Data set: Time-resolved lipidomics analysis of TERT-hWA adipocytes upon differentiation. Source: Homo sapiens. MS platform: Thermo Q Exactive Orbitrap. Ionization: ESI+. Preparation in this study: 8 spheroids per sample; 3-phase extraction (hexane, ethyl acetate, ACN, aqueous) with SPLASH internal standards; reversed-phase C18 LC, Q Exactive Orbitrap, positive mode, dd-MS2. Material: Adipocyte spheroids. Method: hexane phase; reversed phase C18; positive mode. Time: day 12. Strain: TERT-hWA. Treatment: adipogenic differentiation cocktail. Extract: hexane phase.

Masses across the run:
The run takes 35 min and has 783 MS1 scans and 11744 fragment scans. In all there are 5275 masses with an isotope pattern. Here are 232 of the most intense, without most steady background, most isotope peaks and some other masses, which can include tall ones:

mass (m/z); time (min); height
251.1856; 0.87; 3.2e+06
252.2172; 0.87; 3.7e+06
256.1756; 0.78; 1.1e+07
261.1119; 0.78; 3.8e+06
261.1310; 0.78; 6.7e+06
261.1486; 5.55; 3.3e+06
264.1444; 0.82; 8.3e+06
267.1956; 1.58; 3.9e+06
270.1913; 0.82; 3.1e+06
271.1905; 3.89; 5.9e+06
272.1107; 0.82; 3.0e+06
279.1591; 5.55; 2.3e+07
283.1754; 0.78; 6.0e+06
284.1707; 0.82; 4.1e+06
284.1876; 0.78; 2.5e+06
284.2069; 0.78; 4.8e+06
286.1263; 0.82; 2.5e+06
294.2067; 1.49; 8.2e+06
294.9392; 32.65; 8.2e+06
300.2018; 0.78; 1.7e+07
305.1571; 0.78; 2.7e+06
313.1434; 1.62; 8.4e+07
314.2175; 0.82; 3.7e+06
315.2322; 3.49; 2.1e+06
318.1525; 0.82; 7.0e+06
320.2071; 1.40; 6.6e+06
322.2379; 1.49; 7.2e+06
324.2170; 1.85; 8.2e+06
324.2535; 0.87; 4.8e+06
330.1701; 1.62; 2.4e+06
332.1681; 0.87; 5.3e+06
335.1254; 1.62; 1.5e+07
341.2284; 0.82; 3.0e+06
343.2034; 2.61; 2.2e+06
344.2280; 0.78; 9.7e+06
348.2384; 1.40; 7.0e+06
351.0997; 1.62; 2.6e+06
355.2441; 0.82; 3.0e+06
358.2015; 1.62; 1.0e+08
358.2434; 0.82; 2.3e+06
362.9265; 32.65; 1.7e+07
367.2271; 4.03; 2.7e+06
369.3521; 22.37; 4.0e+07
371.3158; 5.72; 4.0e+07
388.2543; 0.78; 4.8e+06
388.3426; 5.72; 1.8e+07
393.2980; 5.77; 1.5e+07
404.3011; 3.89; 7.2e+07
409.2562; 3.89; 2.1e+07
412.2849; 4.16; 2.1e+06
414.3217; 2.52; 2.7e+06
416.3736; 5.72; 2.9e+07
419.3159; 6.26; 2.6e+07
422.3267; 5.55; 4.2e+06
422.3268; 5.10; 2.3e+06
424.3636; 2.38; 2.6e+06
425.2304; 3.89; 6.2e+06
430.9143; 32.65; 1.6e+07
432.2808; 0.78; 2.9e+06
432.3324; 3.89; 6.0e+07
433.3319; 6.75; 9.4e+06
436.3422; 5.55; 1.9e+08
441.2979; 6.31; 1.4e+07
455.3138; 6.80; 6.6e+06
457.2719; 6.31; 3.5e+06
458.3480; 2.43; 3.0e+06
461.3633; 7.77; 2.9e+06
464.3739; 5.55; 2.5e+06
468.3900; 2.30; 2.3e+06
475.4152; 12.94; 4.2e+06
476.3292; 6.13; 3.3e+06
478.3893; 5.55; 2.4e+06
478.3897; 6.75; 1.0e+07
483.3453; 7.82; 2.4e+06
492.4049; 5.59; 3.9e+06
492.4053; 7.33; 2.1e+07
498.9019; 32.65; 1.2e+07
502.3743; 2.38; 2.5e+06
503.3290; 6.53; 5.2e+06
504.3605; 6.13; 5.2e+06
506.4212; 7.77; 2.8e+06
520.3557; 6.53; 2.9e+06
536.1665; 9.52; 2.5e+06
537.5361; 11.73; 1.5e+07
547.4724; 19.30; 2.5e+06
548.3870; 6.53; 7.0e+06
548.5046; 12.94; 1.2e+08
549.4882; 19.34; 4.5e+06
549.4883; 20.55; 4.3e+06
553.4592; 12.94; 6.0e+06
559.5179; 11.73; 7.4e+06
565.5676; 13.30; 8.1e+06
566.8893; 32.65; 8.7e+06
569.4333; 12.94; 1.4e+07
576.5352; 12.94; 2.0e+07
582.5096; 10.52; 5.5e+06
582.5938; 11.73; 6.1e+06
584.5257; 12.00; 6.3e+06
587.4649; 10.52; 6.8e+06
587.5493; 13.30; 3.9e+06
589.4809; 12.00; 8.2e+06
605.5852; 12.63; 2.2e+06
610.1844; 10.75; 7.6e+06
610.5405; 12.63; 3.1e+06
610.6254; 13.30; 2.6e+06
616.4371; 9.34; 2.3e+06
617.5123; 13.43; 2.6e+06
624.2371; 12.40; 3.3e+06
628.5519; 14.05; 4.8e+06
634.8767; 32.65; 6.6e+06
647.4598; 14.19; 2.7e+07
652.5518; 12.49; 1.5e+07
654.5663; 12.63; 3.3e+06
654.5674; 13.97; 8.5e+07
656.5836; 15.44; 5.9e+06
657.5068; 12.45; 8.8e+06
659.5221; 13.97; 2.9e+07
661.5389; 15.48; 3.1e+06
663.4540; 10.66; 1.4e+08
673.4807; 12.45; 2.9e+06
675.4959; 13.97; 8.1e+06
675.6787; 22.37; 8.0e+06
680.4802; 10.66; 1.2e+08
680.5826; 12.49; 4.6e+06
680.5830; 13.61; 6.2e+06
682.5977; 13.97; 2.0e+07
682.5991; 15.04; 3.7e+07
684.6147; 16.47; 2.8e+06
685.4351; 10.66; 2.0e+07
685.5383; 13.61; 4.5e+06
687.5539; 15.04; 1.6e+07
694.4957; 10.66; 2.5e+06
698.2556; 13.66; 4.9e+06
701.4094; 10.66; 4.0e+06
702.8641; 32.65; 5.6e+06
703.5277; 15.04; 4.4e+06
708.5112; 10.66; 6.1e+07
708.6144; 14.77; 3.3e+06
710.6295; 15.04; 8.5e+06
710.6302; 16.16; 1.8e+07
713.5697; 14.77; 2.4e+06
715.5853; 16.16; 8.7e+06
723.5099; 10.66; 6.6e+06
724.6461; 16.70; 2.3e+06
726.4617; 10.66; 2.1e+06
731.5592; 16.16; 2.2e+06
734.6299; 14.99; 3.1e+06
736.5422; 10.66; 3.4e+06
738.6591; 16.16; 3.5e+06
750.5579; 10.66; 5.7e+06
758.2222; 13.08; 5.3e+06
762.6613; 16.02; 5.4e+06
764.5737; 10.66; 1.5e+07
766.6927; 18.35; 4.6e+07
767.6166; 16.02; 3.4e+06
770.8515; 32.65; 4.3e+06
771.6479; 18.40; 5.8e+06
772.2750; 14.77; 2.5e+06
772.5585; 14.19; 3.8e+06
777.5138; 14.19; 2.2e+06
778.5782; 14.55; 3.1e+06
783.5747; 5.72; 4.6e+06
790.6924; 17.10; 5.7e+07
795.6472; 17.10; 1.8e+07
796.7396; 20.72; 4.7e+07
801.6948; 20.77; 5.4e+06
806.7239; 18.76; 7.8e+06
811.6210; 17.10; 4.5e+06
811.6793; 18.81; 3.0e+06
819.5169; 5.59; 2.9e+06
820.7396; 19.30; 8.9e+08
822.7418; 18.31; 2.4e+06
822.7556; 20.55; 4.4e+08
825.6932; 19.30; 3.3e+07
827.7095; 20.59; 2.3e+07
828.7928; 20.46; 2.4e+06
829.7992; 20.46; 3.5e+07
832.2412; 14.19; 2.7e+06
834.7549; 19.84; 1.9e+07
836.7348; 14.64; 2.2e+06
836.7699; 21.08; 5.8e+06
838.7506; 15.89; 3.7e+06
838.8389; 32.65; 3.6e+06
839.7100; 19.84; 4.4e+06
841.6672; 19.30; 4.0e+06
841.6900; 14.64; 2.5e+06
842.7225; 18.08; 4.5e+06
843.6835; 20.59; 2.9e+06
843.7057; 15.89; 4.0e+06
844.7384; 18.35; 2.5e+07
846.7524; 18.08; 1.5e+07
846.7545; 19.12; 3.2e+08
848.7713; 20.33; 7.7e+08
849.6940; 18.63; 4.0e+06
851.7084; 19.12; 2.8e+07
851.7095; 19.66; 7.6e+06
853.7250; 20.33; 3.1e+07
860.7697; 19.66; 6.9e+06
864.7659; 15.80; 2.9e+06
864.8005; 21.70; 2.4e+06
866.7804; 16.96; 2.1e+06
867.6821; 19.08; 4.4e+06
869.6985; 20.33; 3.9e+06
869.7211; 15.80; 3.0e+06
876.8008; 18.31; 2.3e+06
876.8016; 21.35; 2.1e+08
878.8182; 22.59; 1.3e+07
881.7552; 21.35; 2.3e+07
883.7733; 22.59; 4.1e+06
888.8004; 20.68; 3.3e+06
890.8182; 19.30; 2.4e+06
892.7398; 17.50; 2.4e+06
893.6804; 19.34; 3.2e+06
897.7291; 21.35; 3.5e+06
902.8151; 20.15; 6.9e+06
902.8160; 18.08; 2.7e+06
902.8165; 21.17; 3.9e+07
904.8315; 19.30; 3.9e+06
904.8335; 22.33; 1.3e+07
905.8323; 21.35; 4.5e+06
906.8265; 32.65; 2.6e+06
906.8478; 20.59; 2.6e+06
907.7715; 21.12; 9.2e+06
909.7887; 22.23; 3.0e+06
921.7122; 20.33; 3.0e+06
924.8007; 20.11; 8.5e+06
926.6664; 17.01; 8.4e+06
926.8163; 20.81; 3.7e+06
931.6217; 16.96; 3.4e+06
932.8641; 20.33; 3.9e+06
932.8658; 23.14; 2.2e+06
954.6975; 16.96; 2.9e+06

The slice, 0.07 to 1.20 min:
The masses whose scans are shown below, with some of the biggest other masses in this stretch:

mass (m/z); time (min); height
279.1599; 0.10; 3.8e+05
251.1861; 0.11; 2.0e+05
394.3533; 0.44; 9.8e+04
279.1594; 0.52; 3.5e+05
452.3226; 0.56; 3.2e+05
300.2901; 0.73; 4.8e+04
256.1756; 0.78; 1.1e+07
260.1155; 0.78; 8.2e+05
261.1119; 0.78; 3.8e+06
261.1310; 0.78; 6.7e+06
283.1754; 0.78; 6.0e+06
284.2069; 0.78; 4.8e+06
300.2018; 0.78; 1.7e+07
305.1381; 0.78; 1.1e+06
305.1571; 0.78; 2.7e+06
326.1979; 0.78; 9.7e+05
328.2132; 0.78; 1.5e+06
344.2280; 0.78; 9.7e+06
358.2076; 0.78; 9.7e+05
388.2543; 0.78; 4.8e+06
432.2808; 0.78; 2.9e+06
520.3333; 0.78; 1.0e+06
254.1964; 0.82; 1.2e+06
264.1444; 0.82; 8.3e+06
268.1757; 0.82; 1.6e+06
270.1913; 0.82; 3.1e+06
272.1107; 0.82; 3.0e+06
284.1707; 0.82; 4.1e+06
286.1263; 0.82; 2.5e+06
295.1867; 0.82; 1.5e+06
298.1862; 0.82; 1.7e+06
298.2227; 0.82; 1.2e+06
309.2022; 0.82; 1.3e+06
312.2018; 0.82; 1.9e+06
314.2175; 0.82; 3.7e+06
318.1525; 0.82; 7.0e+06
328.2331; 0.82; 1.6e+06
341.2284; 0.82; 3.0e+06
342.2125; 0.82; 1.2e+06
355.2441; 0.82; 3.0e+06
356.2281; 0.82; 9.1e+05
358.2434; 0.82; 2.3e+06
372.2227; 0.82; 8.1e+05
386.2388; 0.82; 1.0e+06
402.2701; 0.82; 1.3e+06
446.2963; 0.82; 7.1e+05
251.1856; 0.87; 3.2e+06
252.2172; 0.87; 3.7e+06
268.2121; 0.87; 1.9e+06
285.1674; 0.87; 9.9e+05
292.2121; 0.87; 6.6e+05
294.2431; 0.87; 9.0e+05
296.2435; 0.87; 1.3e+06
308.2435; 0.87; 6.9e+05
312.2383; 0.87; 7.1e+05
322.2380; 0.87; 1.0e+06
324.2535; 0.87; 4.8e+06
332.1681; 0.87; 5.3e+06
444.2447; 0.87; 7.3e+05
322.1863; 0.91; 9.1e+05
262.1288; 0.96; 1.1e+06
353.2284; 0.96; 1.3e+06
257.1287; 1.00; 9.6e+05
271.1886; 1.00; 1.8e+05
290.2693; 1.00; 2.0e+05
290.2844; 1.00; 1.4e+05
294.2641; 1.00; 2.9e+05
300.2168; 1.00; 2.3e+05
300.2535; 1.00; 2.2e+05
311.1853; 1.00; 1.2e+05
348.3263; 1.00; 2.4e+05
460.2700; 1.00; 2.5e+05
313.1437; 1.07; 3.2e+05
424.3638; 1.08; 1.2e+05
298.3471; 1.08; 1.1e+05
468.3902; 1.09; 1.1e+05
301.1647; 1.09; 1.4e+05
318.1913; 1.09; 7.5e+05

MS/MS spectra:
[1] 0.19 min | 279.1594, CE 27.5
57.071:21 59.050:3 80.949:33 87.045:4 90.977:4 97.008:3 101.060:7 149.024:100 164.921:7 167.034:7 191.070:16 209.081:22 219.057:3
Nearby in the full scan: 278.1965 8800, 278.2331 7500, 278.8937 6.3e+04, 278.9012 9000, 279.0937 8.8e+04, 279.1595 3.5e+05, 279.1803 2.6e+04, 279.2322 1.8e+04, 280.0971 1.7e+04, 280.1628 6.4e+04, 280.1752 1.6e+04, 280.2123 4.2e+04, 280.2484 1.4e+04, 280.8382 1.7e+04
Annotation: Ion C16H23O4+, likely [M+H]+ of C16H22O4; structure open.
Fragment ions:
57.071 C4H9+
101.060 C5H9O2+
149.024 C8H5O3+
167.034 C8H7O4+
191.070 C11H11O3+ (C5H12O lost)
209.081 C11H13O4+ (C5H10 lost)
Candidates for C16H22O4 [M+H]+, with the chance of each:
2-O-pentan-2-yl 1-O-propyl benzene-1,2-dicarboxylate, CCCOC(=O)c1ccccc1C(=O)OC(C)CCC 0.05
Dibutyl phthalate, CCCCOC(=O)c1ccccc1C(=O)OCCCC 0.04
Diisobutyl phthalate, CC(C)COC(=O)c1ccccc1C(=O)OCC(C)C 0.03
other 0.88

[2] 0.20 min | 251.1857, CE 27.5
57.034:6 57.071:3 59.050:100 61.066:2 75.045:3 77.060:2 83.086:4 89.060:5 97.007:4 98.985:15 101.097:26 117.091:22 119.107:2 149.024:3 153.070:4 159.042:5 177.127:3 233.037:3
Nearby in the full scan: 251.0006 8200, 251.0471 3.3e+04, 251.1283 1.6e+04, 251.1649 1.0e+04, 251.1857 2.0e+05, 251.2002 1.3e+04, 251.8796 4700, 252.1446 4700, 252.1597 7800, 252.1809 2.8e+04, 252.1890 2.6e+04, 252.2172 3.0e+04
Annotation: Ion C12H27O5+, likely [M+H]+ of C12H26O5; structure open.
Fragment ions:
57.034 C3H5O+
59.050 C3H7O+
83.086 C6H11+
89.060 C4H9O2+
101.097 C6H13O+
117.091 C6H13O2+
Candidates for C12H26O5 [M+H]+, with the chance of each:
Tetrapropylene glycol, CC(O)COC(C)COC(C)COC(C)CO 0.31
1-[2-[2-(2-hydroxypropoxy)propoxy]propoxy]propan-2-ol, CC(O)COCC(C)OCC(C)OCC(C)O 0.06
3-[3-[3-(3-hydroxypropoxy)propoxy]propoxy]propan-1-ol, OCCCOCCCOCCCOCCCO 0.05
CC(O)COC(C)COCC(C)OCC(C)O 0.03
other 0.55

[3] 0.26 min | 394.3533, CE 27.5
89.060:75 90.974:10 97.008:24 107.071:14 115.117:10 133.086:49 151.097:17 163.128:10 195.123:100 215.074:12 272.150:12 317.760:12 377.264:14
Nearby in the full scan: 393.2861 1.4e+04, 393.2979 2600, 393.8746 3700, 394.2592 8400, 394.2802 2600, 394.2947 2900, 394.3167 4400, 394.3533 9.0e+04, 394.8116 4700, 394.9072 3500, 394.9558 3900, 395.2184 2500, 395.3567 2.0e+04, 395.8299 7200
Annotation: Ion C21H48NO5+, likely [M+NH4]+ of C21H44O5; structure open.
Fragment ions:
107.071 C4H11O3+
151.097 C6H15O4+
195.123 C8H19O5+
Candidates for C21H44O5 [M+NH4]+, with the chance of each:
2-[2-[2-(2-tridecoxyethoxy)ethoxy]ethoxy]ethanol, CCCCCCCCCCCCCOCCOCCOCCOCCO 0.13
2-[2-[2-(2-tridecan-7-yloxyethoxy)ethoxy]ethoxy]ethanol, CCCCCCC(CCCCCC)OCCOCCOCCOCCO 0.06
CCCCCCCCCCCC(C)OCCOCCOCCOCCO (in silico) 0.04
other 0.77

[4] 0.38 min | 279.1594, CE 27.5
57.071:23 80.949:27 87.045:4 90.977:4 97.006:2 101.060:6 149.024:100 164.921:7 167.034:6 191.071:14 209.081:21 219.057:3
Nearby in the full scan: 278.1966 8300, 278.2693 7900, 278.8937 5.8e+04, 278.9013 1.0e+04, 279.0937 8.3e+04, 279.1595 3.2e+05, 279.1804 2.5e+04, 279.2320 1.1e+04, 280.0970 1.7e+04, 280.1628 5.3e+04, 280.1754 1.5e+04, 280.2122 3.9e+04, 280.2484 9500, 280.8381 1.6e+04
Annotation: Ion C16H23O4+, likely [M+H]+ of C16H22O4; structure open.
Fragment ions:
57.071 C4H9+
101.060 C5H9O2+
149.024 C8H5O3+
167.034 C8H7O4+
191.071 C11H11O3+ (C5H12O lost)
209.081 C11H13O4+ (C5H10 lost)
Candidates for C16H22O4 [M+H]+, with the chance of each:
2-O-pentan-2-yl 1-O-propyl benzene-1,2-dicarboxylate, CCCOC(=O)c1ccccc1C(=O)OC(C)CCC 0.06
Dibutyl phthalate, CCCCOC(=O)c1ccccc1C(=O)OCCCC 0.04
Diisobutyl phthalate, CC(C)COC(=O)c1ccccc1C(=O)OCC(C)C 0.03
other 0.87

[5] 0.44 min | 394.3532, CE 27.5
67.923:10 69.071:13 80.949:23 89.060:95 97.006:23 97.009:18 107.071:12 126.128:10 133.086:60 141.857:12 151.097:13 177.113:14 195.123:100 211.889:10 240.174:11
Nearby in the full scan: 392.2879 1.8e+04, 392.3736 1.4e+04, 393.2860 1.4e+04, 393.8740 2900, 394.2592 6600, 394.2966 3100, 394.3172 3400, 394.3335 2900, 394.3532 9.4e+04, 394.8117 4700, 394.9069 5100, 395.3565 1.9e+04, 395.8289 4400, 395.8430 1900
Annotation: Ion C21H48NO5+, likely [M+NH4]+ of C21H44O5; structure open.
Fragment ions:
69.071 C5H9+
107.071 C4H11O3+
151.097 C6H15O4+
195.123 C8H19O5+
Candidates for C21H44O5 [M+NH4]+, with the chance of each:
2-[2-[2-(2-tridecoxyethoxy)ethoxy]ethoxy]ethanol, CCCCCCCCCCCCCOCCOCCOCCOCCO 0.13
2-[2-[2-(2-tridecan-7-yloxyethoxy)ethoxy]ethoxy]ethanol, CCCCCCC(CCCCCC)OCCOCCOCCOCCO 0.06
CCCCCCCCCCCC(C)OCCOCCOCCOCCO (in silico) 0.04
other 0.77

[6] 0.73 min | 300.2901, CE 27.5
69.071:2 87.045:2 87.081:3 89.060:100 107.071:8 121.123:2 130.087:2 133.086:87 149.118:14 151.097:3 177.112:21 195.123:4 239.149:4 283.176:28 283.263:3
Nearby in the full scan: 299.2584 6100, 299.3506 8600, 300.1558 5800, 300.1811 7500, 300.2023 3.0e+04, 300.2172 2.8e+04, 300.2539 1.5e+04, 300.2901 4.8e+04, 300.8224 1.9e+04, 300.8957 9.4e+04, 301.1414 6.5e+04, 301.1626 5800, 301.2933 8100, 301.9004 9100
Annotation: The ion is C18H38NO2+. Some main peaks are unassigned, so the spectrum may be mixed. The spectrum may be mixed.

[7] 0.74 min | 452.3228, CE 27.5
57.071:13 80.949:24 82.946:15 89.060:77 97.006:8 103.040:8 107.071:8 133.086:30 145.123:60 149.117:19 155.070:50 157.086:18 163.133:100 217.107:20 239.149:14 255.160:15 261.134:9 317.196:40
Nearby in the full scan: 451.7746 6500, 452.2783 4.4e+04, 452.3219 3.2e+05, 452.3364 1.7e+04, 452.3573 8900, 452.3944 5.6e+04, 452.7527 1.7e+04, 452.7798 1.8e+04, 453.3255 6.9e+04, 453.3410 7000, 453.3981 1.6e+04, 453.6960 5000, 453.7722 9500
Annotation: Likely Bis[2-(2-butoxyethoxy)ethyl] hexandioate, CCCCOCCOCCOC(=O)CCCCC(=O)OCCOCCOCCCC (C22H42O8, [M+NH4]+).
Fragment ions:
57.071 C4H9+
89.060 C4H9O2+
103.040 C4H7O3+
107.071 C4H11O3+
133.086 C6H13O3+
145.123 C8H17O2+
149.117 C7H17O3+
155.070 C8H11O3+
157.086 C8H13O3+
163.133 C8H19O3+
217.107 C10H17O5+
239.149 C10H23O6+
Candidates for C22H42O8 [M+NH4]+, with the chance of each:
Bis[2-(2-butoxyethoxy)ethyl] hexandioate, CCCCOCCOCCOC(=O)CCCCC(=O)OCCOCCOCCCC 0.70
other 0.30

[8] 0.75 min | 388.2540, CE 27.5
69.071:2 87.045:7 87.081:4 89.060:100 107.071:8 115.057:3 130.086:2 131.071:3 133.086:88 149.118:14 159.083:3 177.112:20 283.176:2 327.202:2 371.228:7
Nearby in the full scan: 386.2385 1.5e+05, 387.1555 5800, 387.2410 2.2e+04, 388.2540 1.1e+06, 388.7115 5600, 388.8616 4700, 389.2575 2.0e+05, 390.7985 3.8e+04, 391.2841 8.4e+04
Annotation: Likely Octaethylene glycol, OCCOCCOCCOCCOCCOCCOCCOCCO (C16H34O9, [M+NH4]+).
Fragment ions:
87.045 C4H7O2+
89.060 C4H9O2+
107.071 C4H11O3+
133.086 C6H13O3+
149.118 C7H17O3+
177.112 C8H17O4+
371.228 C16H35O9+ (NH3 lost)
Candidates for C16H34O9 [M+NH4]+, with the chance of each:
Octaethylene glycol, OCCOCCOCCOCCOCCOCCOCCOCCO 0.87
other 0.13

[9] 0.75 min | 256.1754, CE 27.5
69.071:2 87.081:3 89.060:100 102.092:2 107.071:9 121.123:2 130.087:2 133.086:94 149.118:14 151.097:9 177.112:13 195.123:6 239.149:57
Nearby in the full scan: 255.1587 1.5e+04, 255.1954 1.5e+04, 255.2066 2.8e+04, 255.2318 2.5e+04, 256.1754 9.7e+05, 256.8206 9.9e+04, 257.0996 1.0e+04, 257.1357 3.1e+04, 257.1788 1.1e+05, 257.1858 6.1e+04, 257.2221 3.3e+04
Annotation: C10H22O6, seen as [M+NH4]+; assigned to pentaethylene glycol, OCCOCCOCCOCCOCCO.
Fragment ions:
89.060 C4H9O2+
107.071 C4H11O3+
133.086 C6H13O3+
149.118 C7H17O3+
151.097 C6H15O4+
177.112 C8H17O4+
195.123 C8H19O5+ (C2H7NO lost)
239.149 C10H23O6+ (NH3 lost)
Candidates for C10H22O6 [M+NH4]+, with the chance of each:
pentaethylene glycol, OCCOCCOCCOCCOCCO 0.91
other 0.09

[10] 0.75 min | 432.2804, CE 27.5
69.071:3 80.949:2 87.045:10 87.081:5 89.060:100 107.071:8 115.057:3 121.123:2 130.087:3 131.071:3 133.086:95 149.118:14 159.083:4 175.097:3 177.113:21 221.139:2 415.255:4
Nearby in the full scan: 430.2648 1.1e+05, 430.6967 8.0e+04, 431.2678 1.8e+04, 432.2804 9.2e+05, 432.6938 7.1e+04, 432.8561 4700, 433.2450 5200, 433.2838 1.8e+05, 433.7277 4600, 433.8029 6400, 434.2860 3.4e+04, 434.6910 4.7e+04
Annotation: Likely Nonaethylene glycol, OCCOCCOCCOCCOCCOCCOCCOCCOCCO (C18H38O10, [M+NH4]+).
Fragment ions:
87.045 C4H7O2+
87.081 C5H11O+
89.060 C4H9O2+
107.071 C4H11O3+
133.086 C6H13O3+
149.118 C7H17O3+
177.113 C8H17O4+
415.255 C18H39O10+ (NH3 lost)
Candidates for C18H38O10 [M+NH4]+, with the chance of each:
Nonaethylene glycol, OCCOCCOCCOCCOCCOCCOCCOCCOCCO 0.86
other 0.14

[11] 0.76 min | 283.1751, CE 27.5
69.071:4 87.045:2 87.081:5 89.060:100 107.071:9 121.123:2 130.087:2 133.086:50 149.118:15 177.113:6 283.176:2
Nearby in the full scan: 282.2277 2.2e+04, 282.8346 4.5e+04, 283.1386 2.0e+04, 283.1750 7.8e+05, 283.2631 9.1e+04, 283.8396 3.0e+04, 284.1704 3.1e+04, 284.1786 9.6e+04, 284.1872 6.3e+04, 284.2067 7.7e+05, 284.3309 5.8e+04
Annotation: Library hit: Hexaethylene glycol; C12H26O7; [M+H]+; OCCOCCOCCOCCOCCOCCO. No standard was run, so an isomer is possible.
Fragment ions:
87.045 C4H7O2+
89.060 C4H9O2+
133.086 C6H13O3+
177.113 C8H17O4+
283.176 precursor

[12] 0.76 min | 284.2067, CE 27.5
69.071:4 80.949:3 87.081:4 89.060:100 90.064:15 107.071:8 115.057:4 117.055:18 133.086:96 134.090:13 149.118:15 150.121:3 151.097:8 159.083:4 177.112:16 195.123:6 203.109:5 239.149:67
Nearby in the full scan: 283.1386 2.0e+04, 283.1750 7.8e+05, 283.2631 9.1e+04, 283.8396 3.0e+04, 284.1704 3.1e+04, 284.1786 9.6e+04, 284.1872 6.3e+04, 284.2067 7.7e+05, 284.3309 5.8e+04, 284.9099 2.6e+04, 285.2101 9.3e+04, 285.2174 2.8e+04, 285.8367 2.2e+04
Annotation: Ion C12H30NO6+, likely [M+NH4]+ of C12H26O6; structure open.
Fragment ions:
87.081 C5H11O+
89.060 C4H9O2+
107.071 C4H11O3+
117.055 C5H9O3+
133.086 C6H13O3+
149.118 C7H17O3+
151.097 C6H15O4+
195.123 C8H19O5+ (C4H11NO lost)
239.149 C10H23O6+ (C2H7N lost)

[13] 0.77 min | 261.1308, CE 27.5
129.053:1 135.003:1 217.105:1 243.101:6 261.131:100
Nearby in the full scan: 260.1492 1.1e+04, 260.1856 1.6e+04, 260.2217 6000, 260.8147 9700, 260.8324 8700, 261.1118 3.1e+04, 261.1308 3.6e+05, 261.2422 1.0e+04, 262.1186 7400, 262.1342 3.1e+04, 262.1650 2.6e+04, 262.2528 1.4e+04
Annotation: Comes out with scan 9, and together they fit one molecule, C10H22O6, as [M+NH4]+ there and [M+Na]+ here. So this ion is probably C10H22NaO6+.

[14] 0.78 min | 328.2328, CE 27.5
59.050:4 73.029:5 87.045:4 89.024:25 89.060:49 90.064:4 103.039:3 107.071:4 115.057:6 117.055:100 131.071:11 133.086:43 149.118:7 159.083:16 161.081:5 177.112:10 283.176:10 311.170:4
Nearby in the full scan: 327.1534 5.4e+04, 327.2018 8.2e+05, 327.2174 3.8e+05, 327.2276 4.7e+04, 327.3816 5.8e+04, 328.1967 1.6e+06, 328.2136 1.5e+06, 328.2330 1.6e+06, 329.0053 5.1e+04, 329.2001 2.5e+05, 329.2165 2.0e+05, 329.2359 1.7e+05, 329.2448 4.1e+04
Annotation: Ion formula probably C14H34NO7+. The spectrum may be mixed.
Fragment ions:
59.050 C3H7O+
73.029 C3H5O2+
87.045 C4H7O2+
89.024 C3H5O3+
89.060 C4H9O2+
117.055 C5H9O3+
131.071 C6H11O3+
133.086 C6H13O3+
149.118 C7H17O3+
161.081 C7H13O4+
177.112 C8H17O4+
283.176 C12H27O7+ (C2H7N lost)

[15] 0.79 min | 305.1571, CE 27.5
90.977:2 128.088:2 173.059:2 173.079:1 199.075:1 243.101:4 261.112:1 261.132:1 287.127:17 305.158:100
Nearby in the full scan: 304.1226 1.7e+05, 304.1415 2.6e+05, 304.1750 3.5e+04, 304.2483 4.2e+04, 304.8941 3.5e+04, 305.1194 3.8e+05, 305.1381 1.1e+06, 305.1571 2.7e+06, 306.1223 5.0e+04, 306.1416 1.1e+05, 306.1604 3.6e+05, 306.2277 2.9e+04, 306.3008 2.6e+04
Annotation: Appears at about the same time as scan 11, and the two masses fit one molecule, C12H26O7, as [M+H]+ there and [M+Na]+ here. So this ion is probably C12H26NaO7+.

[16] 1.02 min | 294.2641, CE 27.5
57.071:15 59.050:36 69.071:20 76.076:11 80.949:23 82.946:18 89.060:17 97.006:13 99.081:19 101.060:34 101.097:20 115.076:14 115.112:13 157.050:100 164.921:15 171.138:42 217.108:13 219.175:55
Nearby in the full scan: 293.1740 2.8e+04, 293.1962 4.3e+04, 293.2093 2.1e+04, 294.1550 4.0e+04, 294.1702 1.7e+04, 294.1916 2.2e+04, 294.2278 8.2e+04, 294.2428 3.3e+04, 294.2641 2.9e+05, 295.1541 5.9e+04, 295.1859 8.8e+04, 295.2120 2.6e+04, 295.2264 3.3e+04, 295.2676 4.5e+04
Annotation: Ion formula probably C15H36NO4+.

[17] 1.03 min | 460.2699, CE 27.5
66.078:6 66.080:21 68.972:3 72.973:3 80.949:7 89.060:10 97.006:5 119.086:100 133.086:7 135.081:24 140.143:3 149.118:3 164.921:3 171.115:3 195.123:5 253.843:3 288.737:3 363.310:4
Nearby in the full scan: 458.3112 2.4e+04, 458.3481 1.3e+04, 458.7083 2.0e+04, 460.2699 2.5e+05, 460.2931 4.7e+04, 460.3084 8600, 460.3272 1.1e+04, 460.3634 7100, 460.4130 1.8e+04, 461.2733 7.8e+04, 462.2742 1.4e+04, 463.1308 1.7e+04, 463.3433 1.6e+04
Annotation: Candidate ion formulas, none certain: C26H38NO6+, score 0.66. Assuming C26H38NO6+: assigned ions: 195.123 C8H19O5+, 135.081 C9H11O+, 119.086 C9H11+. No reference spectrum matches.

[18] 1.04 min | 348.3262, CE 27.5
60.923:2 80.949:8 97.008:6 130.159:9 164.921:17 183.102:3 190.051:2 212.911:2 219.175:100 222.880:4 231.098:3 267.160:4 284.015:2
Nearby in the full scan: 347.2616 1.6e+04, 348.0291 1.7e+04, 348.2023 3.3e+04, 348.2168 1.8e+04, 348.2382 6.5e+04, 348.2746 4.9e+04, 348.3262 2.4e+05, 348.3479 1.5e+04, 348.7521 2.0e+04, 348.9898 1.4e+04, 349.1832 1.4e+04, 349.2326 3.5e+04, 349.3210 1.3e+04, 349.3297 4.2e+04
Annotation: Candidate ion formulas, none certain: C23H42NO+, score 0.51. If right, neutral C23H41NO, [M+H]+. Assuming C23H42NO+: fragment formulas: 219.175 C15H23O+, 130.159 C8H20N+. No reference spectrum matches. The spectrum may be mixed.

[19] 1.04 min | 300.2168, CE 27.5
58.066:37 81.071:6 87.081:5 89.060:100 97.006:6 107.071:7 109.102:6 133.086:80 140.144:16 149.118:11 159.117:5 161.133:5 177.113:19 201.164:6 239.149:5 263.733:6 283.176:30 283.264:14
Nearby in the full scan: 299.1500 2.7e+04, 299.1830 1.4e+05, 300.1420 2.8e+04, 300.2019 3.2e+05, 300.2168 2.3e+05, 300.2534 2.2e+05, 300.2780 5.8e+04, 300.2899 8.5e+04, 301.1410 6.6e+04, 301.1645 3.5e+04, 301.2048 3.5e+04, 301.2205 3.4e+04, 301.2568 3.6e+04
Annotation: The ion is C16H30NO4+. A better scan would help confirm this. The spectrum may be mixed.
Fragment ions:
81.071 C6H9+
87.081 C5H11O+
107.071 C4H11O3+
109.102 C8H13+
149.118 C7H17O3+
159.117 C12H15+
161.133 C12H17+
201.164 C15H21+

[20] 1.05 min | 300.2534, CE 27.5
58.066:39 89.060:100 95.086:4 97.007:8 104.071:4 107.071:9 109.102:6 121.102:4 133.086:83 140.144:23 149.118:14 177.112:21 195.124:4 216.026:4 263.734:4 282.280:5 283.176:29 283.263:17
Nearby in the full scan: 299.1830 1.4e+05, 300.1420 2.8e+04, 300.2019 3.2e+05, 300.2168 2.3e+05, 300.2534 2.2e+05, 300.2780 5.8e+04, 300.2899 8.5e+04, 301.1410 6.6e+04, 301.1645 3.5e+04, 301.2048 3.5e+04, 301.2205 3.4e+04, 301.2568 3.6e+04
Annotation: Ion formula probably C17H34NO3+. The spectrum may be mixed.
Fragment ions:
58.066 C3H8N+
107.071 C4H11O3+
109.102 C8H13+
140.144 C9H18N+
149.118 C7H17O3+

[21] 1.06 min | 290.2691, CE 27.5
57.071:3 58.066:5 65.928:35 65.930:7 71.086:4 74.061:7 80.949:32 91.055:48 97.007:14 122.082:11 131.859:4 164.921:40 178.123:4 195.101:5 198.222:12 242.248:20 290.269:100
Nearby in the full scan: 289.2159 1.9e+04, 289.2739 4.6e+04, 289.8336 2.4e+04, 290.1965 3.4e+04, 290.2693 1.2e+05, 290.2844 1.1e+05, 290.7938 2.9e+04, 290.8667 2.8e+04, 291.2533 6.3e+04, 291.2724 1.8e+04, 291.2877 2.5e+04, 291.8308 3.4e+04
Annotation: The ion is C16H36NO3+. The spectrum may be mixed.

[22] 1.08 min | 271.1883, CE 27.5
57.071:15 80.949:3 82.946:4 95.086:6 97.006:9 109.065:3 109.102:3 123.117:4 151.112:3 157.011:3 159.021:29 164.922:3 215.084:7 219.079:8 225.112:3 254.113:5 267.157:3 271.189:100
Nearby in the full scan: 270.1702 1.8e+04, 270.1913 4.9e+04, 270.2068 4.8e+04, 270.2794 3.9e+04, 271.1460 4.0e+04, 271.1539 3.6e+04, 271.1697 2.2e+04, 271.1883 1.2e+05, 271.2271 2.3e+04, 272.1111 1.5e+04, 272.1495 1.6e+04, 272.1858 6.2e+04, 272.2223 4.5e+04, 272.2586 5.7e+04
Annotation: By mass alone: 57.071 C4H9+. No confident formula. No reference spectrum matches. The spectrum may be mixed.

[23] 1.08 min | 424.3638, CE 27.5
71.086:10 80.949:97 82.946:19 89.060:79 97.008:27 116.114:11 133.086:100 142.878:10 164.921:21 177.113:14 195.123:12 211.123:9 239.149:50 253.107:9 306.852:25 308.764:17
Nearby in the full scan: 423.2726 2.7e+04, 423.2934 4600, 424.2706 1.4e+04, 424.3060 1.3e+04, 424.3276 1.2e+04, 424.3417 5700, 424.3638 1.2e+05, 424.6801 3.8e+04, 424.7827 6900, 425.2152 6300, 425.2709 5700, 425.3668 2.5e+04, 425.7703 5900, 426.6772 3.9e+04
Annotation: [M+NH4]+ of C22H46O6; probably Laureth-5, CCCCCCCCCCCCOCCOCCOCCOCCOCCO or a near isomer.
Fragment ions:
71.086 C5H11+
195.123 C8H19O5+
239.149 C10H23O6+

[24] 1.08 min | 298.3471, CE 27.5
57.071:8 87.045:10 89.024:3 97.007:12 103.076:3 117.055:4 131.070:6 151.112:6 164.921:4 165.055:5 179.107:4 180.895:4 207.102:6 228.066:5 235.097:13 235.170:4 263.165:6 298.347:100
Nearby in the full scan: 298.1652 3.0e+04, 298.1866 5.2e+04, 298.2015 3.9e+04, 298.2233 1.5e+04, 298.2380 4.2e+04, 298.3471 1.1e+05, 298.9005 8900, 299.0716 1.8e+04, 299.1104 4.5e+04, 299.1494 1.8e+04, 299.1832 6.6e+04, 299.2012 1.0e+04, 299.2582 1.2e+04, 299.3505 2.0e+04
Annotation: Ion formula probably C20H44N+. A better scan would help confirm this. The spectrum may be mixed.

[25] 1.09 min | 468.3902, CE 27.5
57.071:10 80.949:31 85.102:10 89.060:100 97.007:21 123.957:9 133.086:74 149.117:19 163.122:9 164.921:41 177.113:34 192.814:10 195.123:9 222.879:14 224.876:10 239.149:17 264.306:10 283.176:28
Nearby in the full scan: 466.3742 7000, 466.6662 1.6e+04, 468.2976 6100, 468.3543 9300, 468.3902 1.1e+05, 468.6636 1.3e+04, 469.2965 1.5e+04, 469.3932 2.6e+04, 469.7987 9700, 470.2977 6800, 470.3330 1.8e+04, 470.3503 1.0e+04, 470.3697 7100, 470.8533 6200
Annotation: [M+NH4]+ of C24H50O7; a weak lead is Hexaethylene glycol monododecyl ether, CCCCCCCCCCCCOCCOCCOCCOCCOCCOCCO or something close to it.
Fragment ions:
57.071 C4H9+
85.102 C6H13+
149.117 C7H17O3+
195.123 C8H19O5+
239.149 C10H23O6+
283.176 C12H27O7+

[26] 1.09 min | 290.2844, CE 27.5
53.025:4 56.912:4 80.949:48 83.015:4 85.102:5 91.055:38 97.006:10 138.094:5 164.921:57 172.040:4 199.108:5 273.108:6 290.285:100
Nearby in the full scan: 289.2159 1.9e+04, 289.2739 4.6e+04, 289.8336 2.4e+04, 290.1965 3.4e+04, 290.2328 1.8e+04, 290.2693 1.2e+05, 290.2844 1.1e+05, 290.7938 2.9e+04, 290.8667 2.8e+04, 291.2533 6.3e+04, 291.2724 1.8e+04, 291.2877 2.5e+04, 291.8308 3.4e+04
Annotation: By mass alone: 91.055 C7H7+, 85.102 C6H13+. No confident formula. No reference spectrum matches. The spectrum may be mixed.

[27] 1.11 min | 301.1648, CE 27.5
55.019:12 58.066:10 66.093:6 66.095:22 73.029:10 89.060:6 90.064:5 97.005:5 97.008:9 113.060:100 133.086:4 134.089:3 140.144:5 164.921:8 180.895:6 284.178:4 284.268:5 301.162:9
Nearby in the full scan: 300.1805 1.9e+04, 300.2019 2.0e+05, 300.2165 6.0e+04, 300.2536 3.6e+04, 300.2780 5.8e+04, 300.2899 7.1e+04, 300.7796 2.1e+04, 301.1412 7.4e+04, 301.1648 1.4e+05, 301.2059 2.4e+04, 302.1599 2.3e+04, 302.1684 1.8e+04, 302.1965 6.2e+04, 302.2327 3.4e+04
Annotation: Ion formula probably C15H25O6+. The spectrum may be mixed.
Fragment ions:
55.019 C3H3O+
73.029 C3H5O2+
89.060 C4H9O2+
113.060 C6H9O2+
Candidates for C15H24O6 [M+H]+, with the chance of each:
2-[2-(2-prop-2-enoyloxypropoxy)propoxy]propyl prop-2-enoate, C=CC(=O)OCC(C)OCC(C)OCC(C)OC(=O)C=C 0.28
C=CC(=O)OCC(C)OCC(C)OC(C)COC(=O)C=C 0.17
other 0.55

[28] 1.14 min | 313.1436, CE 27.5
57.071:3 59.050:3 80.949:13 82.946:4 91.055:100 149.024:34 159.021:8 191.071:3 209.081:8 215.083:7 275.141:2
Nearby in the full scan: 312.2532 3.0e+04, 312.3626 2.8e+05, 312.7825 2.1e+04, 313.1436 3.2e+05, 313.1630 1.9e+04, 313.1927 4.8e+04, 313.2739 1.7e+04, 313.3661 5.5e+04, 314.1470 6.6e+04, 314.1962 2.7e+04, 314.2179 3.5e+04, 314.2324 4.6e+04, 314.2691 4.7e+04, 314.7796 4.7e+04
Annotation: [M+H]+ of C19H20O4; probably Benzyl butyl phthalate, CCCCOC(=O)c1ccccc1C(=O)OCc1ccccc1 or a near isomer.
Fragment ions:
91.055 C7H7+
149.024 C8H5O3+
209.081 C11H13O4+

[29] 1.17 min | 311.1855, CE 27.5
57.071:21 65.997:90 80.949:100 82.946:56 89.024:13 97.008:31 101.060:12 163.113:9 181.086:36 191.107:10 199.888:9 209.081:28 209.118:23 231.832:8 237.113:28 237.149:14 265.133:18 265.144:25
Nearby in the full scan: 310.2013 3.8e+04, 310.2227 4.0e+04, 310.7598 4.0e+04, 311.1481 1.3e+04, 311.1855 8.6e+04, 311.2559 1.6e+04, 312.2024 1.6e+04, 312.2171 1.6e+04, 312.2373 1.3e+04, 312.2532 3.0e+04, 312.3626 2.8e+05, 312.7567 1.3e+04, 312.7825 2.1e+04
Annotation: Ion formula probably C17H27O5+. A better scan would help confirm this. Some main peaks are unassigned, so the spectrum may be mixed. The spectrum may be mixed.

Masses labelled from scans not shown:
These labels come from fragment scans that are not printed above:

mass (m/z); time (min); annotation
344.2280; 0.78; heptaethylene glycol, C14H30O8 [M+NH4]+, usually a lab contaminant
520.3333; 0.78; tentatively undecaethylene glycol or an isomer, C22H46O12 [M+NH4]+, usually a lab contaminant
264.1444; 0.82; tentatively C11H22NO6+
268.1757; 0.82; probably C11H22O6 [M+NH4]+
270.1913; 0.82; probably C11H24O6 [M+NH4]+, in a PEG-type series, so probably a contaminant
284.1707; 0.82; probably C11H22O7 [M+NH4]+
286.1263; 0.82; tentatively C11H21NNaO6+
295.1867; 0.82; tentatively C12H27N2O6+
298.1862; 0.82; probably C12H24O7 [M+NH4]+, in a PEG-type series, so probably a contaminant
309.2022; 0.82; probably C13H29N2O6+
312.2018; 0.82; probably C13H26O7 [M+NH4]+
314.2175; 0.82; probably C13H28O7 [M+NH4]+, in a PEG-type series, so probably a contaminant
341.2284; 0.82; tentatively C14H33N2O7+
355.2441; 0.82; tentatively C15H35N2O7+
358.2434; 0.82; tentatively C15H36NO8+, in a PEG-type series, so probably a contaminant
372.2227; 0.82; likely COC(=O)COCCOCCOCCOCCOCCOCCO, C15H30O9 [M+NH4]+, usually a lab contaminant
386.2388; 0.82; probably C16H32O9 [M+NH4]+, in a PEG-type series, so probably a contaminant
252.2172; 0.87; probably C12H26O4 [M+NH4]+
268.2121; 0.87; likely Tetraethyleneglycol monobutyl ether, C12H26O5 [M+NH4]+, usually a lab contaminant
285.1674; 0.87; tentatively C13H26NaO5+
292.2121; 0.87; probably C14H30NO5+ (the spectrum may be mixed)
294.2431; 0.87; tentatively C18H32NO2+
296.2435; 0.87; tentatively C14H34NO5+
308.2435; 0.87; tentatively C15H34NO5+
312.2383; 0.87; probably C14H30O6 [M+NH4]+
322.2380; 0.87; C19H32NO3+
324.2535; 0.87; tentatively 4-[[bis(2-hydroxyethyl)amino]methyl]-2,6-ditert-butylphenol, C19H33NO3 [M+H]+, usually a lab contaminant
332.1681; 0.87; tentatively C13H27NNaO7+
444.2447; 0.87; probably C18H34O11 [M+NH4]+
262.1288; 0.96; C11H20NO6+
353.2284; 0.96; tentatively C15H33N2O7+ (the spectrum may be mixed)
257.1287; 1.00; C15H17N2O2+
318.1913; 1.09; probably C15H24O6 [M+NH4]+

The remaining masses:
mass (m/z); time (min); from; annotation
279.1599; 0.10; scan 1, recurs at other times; probably C16H22O4 [M+H]+ (perhaps background, or a peak's tail)
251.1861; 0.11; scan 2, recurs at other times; probably C12H26O5 [M+H]+ (perhaps background, or a peak's tail)
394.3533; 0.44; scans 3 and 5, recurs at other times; probably C21H44O5 [M+NH4]+ (perhaps background, or a peak's tail)
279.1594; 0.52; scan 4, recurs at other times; probably C16H22O4 [M+H]+ (perhaps background, or a peak's tail)
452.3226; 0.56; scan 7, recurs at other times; likely Bis[2-(2-butoxyethoxy)ethyl] hexandioate, C22H42O8 [M+NH4]+, usually a lab contaminant (perhaps background, or a peak's tail)
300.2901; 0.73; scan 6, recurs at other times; probably C18H38NO2+ (the spectrum may be mixed) (perhaps background, or a peak's tail)
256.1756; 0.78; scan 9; pentaethylene glycol, C10H22O6 [M+NH4]+, usually a lab contaminant
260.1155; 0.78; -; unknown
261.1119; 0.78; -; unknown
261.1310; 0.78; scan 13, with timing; probably [M+Na]+ of the molecule that gives 256.1756 (pentaethylene glycol), usually a lab contaminant
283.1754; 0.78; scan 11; putatively Hexaethylene glycol, C12H26O7 [M+H]+, usually a lab contaminant
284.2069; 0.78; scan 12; probably C12H26O6 [M+NH4]+, in a PEG-type series, so probably a contaminant
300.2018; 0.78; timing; probably [M+NH4]+ of the molecule that gives 283.1754 (putatively Hexaethylene glycol), usually a lab contaminant
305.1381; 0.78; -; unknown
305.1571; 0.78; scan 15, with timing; probably [M+Na]+ of the molecule that gives 283.1754 (putatively Hexaethylene glycol), usually a lab contaminant
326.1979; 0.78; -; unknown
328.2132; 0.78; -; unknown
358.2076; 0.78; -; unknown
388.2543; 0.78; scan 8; likely Octaethylene glycol, C16H34O9 [M+NH4]+, usually a lab contaminant
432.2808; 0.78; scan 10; likely Nonaethylene glycol, C18H38O10 [M+NH4]+, usually a lab contaminant
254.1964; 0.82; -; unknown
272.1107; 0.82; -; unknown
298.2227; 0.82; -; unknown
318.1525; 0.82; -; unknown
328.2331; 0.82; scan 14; tentatively C14H34NO7+ (the spectrum may be mixed), in a PEG-type series, so probably a contaminant
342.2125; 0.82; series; likely an ethoxylated polymer, in a series with steps of C2H4O
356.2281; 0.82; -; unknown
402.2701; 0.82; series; likely an ethoxylated polymer, in a series with steps of C2H4O
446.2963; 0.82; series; likely an ethoxylated polymer, in a series with steps of C2H4O
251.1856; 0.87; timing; probably [M+H]+ of the molecule that gives 268.2121 (likely Tetraethyleneglycol monobutyl ether), usually a lab contaminant
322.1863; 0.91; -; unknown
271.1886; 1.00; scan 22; unknown
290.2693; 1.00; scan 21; probably C16H36NO3+ (the spectrum may be mixed)
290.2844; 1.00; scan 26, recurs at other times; unknown (perhaps background, or a peak's tail)
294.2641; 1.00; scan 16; tentatively C15H36NO4+
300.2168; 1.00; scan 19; probably C16H30NO4+ (the spectrum may be mixed)
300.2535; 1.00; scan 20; tentatively C17H34NO3+ (the spectrum may be mixed)
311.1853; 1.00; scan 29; tentatively C17H27O5+ (the spectrum may be mixed)
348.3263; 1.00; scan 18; unknown
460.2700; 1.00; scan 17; unknown
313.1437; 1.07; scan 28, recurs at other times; likely Benzyl butyl phthalate or an isomer, C19H20O4 [M+H]+, usually a lab contaminant (perhaps background, or a peak's tail)
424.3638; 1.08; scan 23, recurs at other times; likely Laureth-5 or an isomer, C22H46O6 [M+NH4]+, usually a lab contaminant (perhaps background, or a peak's tail)
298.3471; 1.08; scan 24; tentatively C20H44N+ (the spectrum may be mixed)
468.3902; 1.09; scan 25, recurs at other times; tentatively Hexaethylene glycol monododecyl ether or an isomer, C24H50O7 [M+NH4]+, usually a lab contaminant (perhaps background, or a peak's tail)
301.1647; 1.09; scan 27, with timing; probably [M+H]+ of the molecule that gives 318.1913 (C15H24O6)

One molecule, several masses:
- At 0.78 min, 2 masses probably come from one molecule, pentaethylene glycol (C10H22O6), usually a lab contaminant: 256.1756 [M+NH4]+ and 261.1310 [M+Na]+.
- At 0.78 min, 3 masses probably come from one molecule, putatively Hexaethylene glycol (C12H26O7), usually a lab contaminant: 283.1754 [M+H]+, 305.1571 [M+Na]+ and 300.2018 [M+NH4]+.
- At 0.87 min, 2 masses probably come from one molecule, likely Tetraethyleneglycol monobutyl ether (C12H26O5), usually a lab contaminant: 268.2121 [M+NH4]+ and 251.1856 [M+H]+.
- At 1.09 min, 2 masses probably come from one molecule, C15H24O6: 318.1913 [M+NH4]+ and 301.1647 [M+H]+.